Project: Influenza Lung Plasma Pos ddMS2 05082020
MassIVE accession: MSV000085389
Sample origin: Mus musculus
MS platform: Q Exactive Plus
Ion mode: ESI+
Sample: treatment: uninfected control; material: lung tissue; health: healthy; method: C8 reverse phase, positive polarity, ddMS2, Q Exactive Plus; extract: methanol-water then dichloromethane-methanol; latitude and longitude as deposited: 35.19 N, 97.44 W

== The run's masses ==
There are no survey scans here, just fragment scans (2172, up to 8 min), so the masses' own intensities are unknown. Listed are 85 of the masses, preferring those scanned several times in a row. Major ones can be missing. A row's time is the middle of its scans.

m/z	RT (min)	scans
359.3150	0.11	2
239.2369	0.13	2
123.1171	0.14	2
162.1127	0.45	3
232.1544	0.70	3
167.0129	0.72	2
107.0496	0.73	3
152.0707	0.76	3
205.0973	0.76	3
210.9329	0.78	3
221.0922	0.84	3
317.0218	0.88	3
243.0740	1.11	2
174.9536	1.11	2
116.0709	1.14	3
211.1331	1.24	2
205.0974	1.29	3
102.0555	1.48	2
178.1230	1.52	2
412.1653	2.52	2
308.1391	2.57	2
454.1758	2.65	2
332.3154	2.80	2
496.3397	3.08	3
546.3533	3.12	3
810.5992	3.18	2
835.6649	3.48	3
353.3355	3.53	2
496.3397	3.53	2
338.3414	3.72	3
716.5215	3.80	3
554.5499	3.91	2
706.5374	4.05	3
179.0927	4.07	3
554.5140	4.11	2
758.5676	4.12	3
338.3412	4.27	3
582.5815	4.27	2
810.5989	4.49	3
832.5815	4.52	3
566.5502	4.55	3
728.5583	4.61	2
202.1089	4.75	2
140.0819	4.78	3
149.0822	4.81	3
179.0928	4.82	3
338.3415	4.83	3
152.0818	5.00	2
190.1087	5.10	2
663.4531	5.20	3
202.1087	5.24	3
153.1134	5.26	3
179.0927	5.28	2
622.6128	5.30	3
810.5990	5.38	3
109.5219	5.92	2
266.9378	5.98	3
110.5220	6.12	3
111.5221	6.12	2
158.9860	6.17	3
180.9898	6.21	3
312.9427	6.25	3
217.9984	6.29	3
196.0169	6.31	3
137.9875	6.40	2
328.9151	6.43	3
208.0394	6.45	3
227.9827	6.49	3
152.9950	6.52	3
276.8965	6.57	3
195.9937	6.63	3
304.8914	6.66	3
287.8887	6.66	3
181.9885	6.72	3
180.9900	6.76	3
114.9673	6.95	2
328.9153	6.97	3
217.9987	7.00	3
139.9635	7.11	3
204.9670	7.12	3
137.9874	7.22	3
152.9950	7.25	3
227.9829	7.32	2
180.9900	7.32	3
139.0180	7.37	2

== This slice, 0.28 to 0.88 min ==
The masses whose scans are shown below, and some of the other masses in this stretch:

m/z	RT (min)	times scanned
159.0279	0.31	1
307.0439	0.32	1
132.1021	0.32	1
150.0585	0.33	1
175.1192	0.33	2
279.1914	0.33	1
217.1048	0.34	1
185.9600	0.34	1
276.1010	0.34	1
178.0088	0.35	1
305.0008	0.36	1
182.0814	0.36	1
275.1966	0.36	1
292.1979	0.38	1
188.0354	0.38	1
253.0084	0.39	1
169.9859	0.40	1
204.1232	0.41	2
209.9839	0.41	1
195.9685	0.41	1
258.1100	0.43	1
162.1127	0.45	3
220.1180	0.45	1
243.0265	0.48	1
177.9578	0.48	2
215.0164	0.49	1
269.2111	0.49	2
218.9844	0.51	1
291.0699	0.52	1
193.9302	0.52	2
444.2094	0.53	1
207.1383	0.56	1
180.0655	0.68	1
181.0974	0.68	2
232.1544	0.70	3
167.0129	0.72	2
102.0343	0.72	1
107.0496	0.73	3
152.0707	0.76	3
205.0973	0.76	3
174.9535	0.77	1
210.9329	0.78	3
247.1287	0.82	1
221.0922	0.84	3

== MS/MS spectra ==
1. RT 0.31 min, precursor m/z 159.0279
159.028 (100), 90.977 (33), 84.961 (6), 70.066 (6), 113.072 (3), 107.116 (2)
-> No formula scored well. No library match.

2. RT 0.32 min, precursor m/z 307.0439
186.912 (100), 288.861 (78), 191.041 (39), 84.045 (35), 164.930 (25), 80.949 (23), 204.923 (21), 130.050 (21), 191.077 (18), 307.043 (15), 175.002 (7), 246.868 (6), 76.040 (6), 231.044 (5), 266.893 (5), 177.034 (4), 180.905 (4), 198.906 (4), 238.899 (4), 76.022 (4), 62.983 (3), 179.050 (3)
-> Low-mass fragments fit 130.050 C5H8NO3+, 84.045 C4H6NO+, 76.040 C2H6NO2+. Commonly read as 84.045 (glutamate or glutamine fragment), though other structures fit. No formula scored well. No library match.

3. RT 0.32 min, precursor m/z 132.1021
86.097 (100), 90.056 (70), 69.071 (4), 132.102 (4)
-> Tentatively Leucine, CC(C)CC(N)C(=O)O or a related isomer (C6H13NO2, [M+H]+). Class: Carboxylic acids and derivatives.
Peak assignments: 69.071 = C5H9+ loss of CH5NO2 | 86.097 = C5H12N+ loss of CH2O2 | 90.056 = C3H8NO2+ loss of C3H6 | 132.102 = precursor

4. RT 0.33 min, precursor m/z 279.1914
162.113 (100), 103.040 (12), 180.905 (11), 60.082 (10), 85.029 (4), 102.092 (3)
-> Ion formula probably C12H27N2O5+. This ion alone may not settle the call.
Peak assignments: 60.082 = C3H10N+ | 103.040 = C4H7O3+ loss of C8H20N2O2 | 162.113 = C7H16NO3+ loss of C5H11NO2

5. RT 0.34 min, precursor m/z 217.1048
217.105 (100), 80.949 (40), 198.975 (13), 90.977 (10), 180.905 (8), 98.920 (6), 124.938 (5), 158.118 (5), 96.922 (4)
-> Likely inorganic or metal-containing ion.

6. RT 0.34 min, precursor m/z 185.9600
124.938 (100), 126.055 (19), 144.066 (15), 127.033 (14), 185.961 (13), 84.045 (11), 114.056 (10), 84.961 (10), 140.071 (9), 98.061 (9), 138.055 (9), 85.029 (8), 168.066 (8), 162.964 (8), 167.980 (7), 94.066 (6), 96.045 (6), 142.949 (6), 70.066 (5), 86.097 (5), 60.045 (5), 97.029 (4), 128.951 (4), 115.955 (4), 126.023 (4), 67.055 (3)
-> No formula scored well. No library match.

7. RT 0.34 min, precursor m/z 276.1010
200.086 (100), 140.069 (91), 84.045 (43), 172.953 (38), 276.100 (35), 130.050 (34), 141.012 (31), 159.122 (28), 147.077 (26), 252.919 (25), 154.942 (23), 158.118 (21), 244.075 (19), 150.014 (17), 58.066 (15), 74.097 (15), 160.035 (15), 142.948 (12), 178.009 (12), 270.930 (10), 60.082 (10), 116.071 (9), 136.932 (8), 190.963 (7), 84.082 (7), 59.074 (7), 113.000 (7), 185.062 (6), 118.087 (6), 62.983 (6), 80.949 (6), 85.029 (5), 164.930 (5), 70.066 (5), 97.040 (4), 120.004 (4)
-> Neutral losses: CH4O to 244.075. Low-mass fragments fit 147.077 C5H11N2O3+, 130.050 C5H8NO3+, 118.087 C5H12NO2+, 116.071 C5H10NO2+, 85.029 C4H5O2+, 84.082 C5H10N+, 84.045 C4H6NO+, 74.097 C4H12N+, 60.082 C3H10N+, 58.066 C3H8N+. Commonly read as 84.045 (glutamate or glutamine fragment), though other structures fit. No formula scored well. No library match.

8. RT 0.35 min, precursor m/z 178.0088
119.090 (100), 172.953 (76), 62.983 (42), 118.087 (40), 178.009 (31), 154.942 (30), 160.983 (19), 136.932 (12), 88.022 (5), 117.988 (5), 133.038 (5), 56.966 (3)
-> Likely inorganic or metal-containing ion. This scan alone may not settle the call.

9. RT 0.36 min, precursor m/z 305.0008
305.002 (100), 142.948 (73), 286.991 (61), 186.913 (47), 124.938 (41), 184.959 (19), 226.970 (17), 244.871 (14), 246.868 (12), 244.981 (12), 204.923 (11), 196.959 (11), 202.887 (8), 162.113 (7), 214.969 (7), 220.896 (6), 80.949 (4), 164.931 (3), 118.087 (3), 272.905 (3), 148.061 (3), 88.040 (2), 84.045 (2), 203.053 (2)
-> Likely inorganic or metal-containing ion.

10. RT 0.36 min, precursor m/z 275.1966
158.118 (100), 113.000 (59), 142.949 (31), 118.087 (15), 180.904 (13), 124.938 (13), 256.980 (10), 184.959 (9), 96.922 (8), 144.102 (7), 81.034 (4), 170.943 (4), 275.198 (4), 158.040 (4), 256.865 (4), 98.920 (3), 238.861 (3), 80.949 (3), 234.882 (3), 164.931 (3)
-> Likely formula C13H26N2O4 ([M+H]+, ion C13H27N2O4+).

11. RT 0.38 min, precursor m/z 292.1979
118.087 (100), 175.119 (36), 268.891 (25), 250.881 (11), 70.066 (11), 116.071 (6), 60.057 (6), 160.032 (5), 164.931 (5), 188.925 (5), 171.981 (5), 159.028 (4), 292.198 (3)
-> Low-mass fragments fit 70.066 C4H8N+. No formula scored well. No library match.

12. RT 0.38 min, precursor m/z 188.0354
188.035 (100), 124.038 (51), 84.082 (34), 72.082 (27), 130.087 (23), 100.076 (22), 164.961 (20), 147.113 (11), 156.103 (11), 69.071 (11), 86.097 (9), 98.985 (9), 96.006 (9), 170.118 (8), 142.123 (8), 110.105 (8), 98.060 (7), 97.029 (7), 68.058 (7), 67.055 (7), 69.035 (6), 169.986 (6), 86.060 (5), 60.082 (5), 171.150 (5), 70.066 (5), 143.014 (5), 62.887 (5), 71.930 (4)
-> Tentatively Methionine sulfoxide, C[S+]([O-])CCC(N)C(=O)O (C5H11NO3S, [M+Na]+). This scan alone may not settle the call.
Peak assignments: 60.082 = C3H10N+ loss of C2HNaO3S | 67.055 = C5H7+ | 69.035 = C4H5O+ | 69.071 = C5H9+ loss of H2NNaO3S | 70.066 = C4H8N+ loss of CH3NaO3S | 72.082 = C4H10N+ loss of CHNaO3S | 84.082 = C5H10N+ loss of HNaO3S | 86.060 = C4H8NO+ loss of CH3NaO2S | 96.006 = C2H3NNaO2+ loss of C3H8OS | 97.029 = C5H5O2+ | 98.060 = C5H8NO+ | 100.076 = C5H10NO+ loss of HNaO2S | 124.038 = C4H7NNaO2+ loss of CH4OS | 143.014 = C4H8NaO2S+ loss of CH3NO | 188.035 = precursor
Structure candidates for C5H11NO3S [M+Na]+, most likely first: Methionine sulfoxide, C[S+]([O-])CCC(N)C(=O)O, p=60% | something else, p=40%

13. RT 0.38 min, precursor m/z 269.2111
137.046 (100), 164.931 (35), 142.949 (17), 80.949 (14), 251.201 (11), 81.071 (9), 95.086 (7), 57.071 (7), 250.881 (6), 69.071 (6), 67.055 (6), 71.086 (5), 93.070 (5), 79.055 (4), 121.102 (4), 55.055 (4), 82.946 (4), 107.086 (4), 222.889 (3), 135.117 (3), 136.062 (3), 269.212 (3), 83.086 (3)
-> Ion formula C16H29O3+; adduct and structure open. Some main peaks are unassigned, so the spectrum may be mixed.

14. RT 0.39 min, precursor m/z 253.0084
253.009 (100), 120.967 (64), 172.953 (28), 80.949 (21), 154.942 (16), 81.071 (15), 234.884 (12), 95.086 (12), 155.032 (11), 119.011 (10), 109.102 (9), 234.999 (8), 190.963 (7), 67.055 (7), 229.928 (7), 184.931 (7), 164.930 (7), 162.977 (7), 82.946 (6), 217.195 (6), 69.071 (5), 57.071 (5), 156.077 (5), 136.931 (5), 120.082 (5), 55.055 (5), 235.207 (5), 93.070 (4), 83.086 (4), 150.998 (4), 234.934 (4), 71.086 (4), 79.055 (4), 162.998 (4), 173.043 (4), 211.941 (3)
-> Likely formula C5H11O8P ([M+Na]+, ion C5H11NaO8P+). Some main peaks are unassigned, so the spectrum may be mixed.

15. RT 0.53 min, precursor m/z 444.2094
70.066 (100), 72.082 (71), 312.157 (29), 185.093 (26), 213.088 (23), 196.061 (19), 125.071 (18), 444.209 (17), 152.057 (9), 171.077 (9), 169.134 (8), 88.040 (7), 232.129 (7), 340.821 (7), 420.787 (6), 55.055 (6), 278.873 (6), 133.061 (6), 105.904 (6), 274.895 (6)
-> Likely formula C18H29N5O8 ([M+H]+, ion C18H30N5O8+).
Peak assignments: 55.055 = C4H7+ | 70.066 = C4H8N+ | 72.082 = C4H10N+ | 88.040 = C3H6NO2+ | 125.071 = C6H9N2O+ | 133.061 = C4H9N2O3+ | 169.134 = C9H17N2O+ | 171.077 = C7H11N2O3+ | 185.093 = C8H13N2O3+ | 196.061 = C9H10NO4+ | 213.088 = C9H13N2O4+ | 312.157 = C14H22N3O5+ loss of C4H8N2O3 | 444.209 = precursor
Structure candidates for C18H29N5O8 [M+H]+, most likely first: CC(C)C(NC(=O)C1CCCN1C(=O)C(N)CC(=O)O)C(=O)NC(CC(N)=O)C(=O)O (in silico), p=18% | something else, p=82%

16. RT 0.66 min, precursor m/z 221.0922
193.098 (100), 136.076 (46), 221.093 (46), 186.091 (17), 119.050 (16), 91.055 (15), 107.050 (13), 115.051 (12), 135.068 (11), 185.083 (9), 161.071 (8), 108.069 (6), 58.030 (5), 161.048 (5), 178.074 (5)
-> Ion formula probably C11H13N2O3+.
Peak assignments: 58.030 = C2H4NO+ loss of C9H9NO2 | 91.055 = C7H7+ loss of C4H6N2O3 | 107.050 = C7H7O+ loss of C4H6N2O2 | 115.051 = C4H7N2O2+ loss of C7H6O | 119.050 = C8H7O+ loss of C3H6N2O2 | 135.068 = C8H9NO+• | 136.076 = C8H10NO+ loss of C3H3NO2 | 161.071 = C9H9N2O+ loss of C2H4O2 | 193.098 = C10H13N2O2+ loss of CO | 221.093 = precursor
Structure candidates for C11H12N2O3 [M+H]+, most likely first: O=C1CNC(=O)C(Cc2ccc(O)cc2)N1, p=21% | something else, p=79%

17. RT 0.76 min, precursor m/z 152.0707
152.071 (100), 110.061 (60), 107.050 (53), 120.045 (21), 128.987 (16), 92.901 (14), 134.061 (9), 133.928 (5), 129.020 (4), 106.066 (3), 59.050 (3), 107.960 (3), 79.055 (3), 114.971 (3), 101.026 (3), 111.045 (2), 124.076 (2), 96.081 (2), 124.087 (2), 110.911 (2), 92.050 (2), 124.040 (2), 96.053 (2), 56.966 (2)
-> Ion formula C8H10NO2+; adduct and structure open.
Peak assignments: 59.050 = C3H7O+ loss of C5H3NO | 79.055 = C6H7+ loss of C2H3NO2 | 106.066 = C7H8N+ loss of CH2O2 | 107.050 = C7H7O+ loss of CH3NO | 110.061 = C6H8NO+ loss of C2H2O | 120.045 = C7H6NO+ loss of CH4O | 134.061 = C8H8NO+ loss of H2O | 152.071 = precursor

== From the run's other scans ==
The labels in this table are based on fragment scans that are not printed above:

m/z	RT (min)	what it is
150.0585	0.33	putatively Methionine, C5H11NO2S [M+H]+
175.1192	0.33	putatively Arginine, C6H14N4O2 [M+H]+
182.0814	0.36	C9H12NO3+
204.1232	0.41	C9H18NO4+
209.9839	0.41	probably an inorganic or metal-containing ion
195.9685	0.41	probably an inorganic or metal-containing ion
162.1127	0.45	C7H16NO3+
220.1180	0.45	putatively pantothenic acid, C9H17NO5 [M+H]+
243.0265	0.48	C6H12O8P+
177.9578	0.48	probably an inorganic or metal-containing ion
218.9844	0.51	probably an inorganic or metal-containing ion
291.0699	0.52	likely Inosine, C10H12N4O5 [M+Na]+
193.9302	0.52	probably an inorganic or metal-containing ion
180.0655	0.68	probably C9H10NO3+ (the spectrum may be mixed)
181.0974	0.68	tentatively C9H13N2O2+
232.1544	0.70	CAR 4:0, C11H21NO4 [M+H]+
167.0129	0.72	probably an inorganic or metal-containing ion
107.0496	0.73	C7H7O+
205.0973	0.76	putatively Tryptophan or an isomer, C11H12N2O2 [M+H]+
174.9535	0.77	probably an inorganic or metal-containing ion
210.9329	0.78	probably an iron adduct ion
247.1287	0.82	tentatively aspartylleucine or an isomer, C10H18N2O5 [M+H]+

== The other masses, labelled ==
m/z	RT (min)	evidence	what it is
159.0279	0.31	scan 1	unlabelled
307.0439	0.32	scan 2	unlabelled
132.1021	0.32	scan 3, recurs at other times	tentatively Leucine or an isomer, C6H13NO2 [M+H]+ (perhaps background, or a peak's tail)
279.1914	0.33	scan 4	tentatively C12H27N2O5+
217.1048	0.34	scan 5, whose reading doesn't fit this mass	unlabelled
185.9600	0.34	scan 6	unlabelled
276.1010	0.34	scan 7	unlabelled
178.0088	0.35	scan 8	probably an inorganic or metal-containing ion
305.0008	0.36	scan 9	probably an inorganic or metal-containing ion
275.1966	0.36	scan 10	probably C13H26N2O4 [M+H]+
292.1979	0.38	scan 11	unlabelled
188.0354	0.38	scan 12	tentatively Methionine sulfoxide, C5H11NO3S [M+Na]+
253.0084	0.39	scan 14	probably C5H11O8P [M+Na]+ (the spectrum may be mixed)
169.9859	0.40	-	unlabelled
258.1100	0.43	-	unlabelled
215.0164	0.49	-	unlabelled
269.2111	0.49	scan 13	probably C16H29O3+ (the spectrum may be mixed)
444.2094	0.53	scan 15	probably C18H29N5O8 [M+H]+
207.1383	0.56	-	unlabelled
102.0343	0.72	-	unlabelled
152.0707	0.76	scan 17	C8H10NO2+
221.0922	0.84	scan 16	tentatively C11H13N2O3+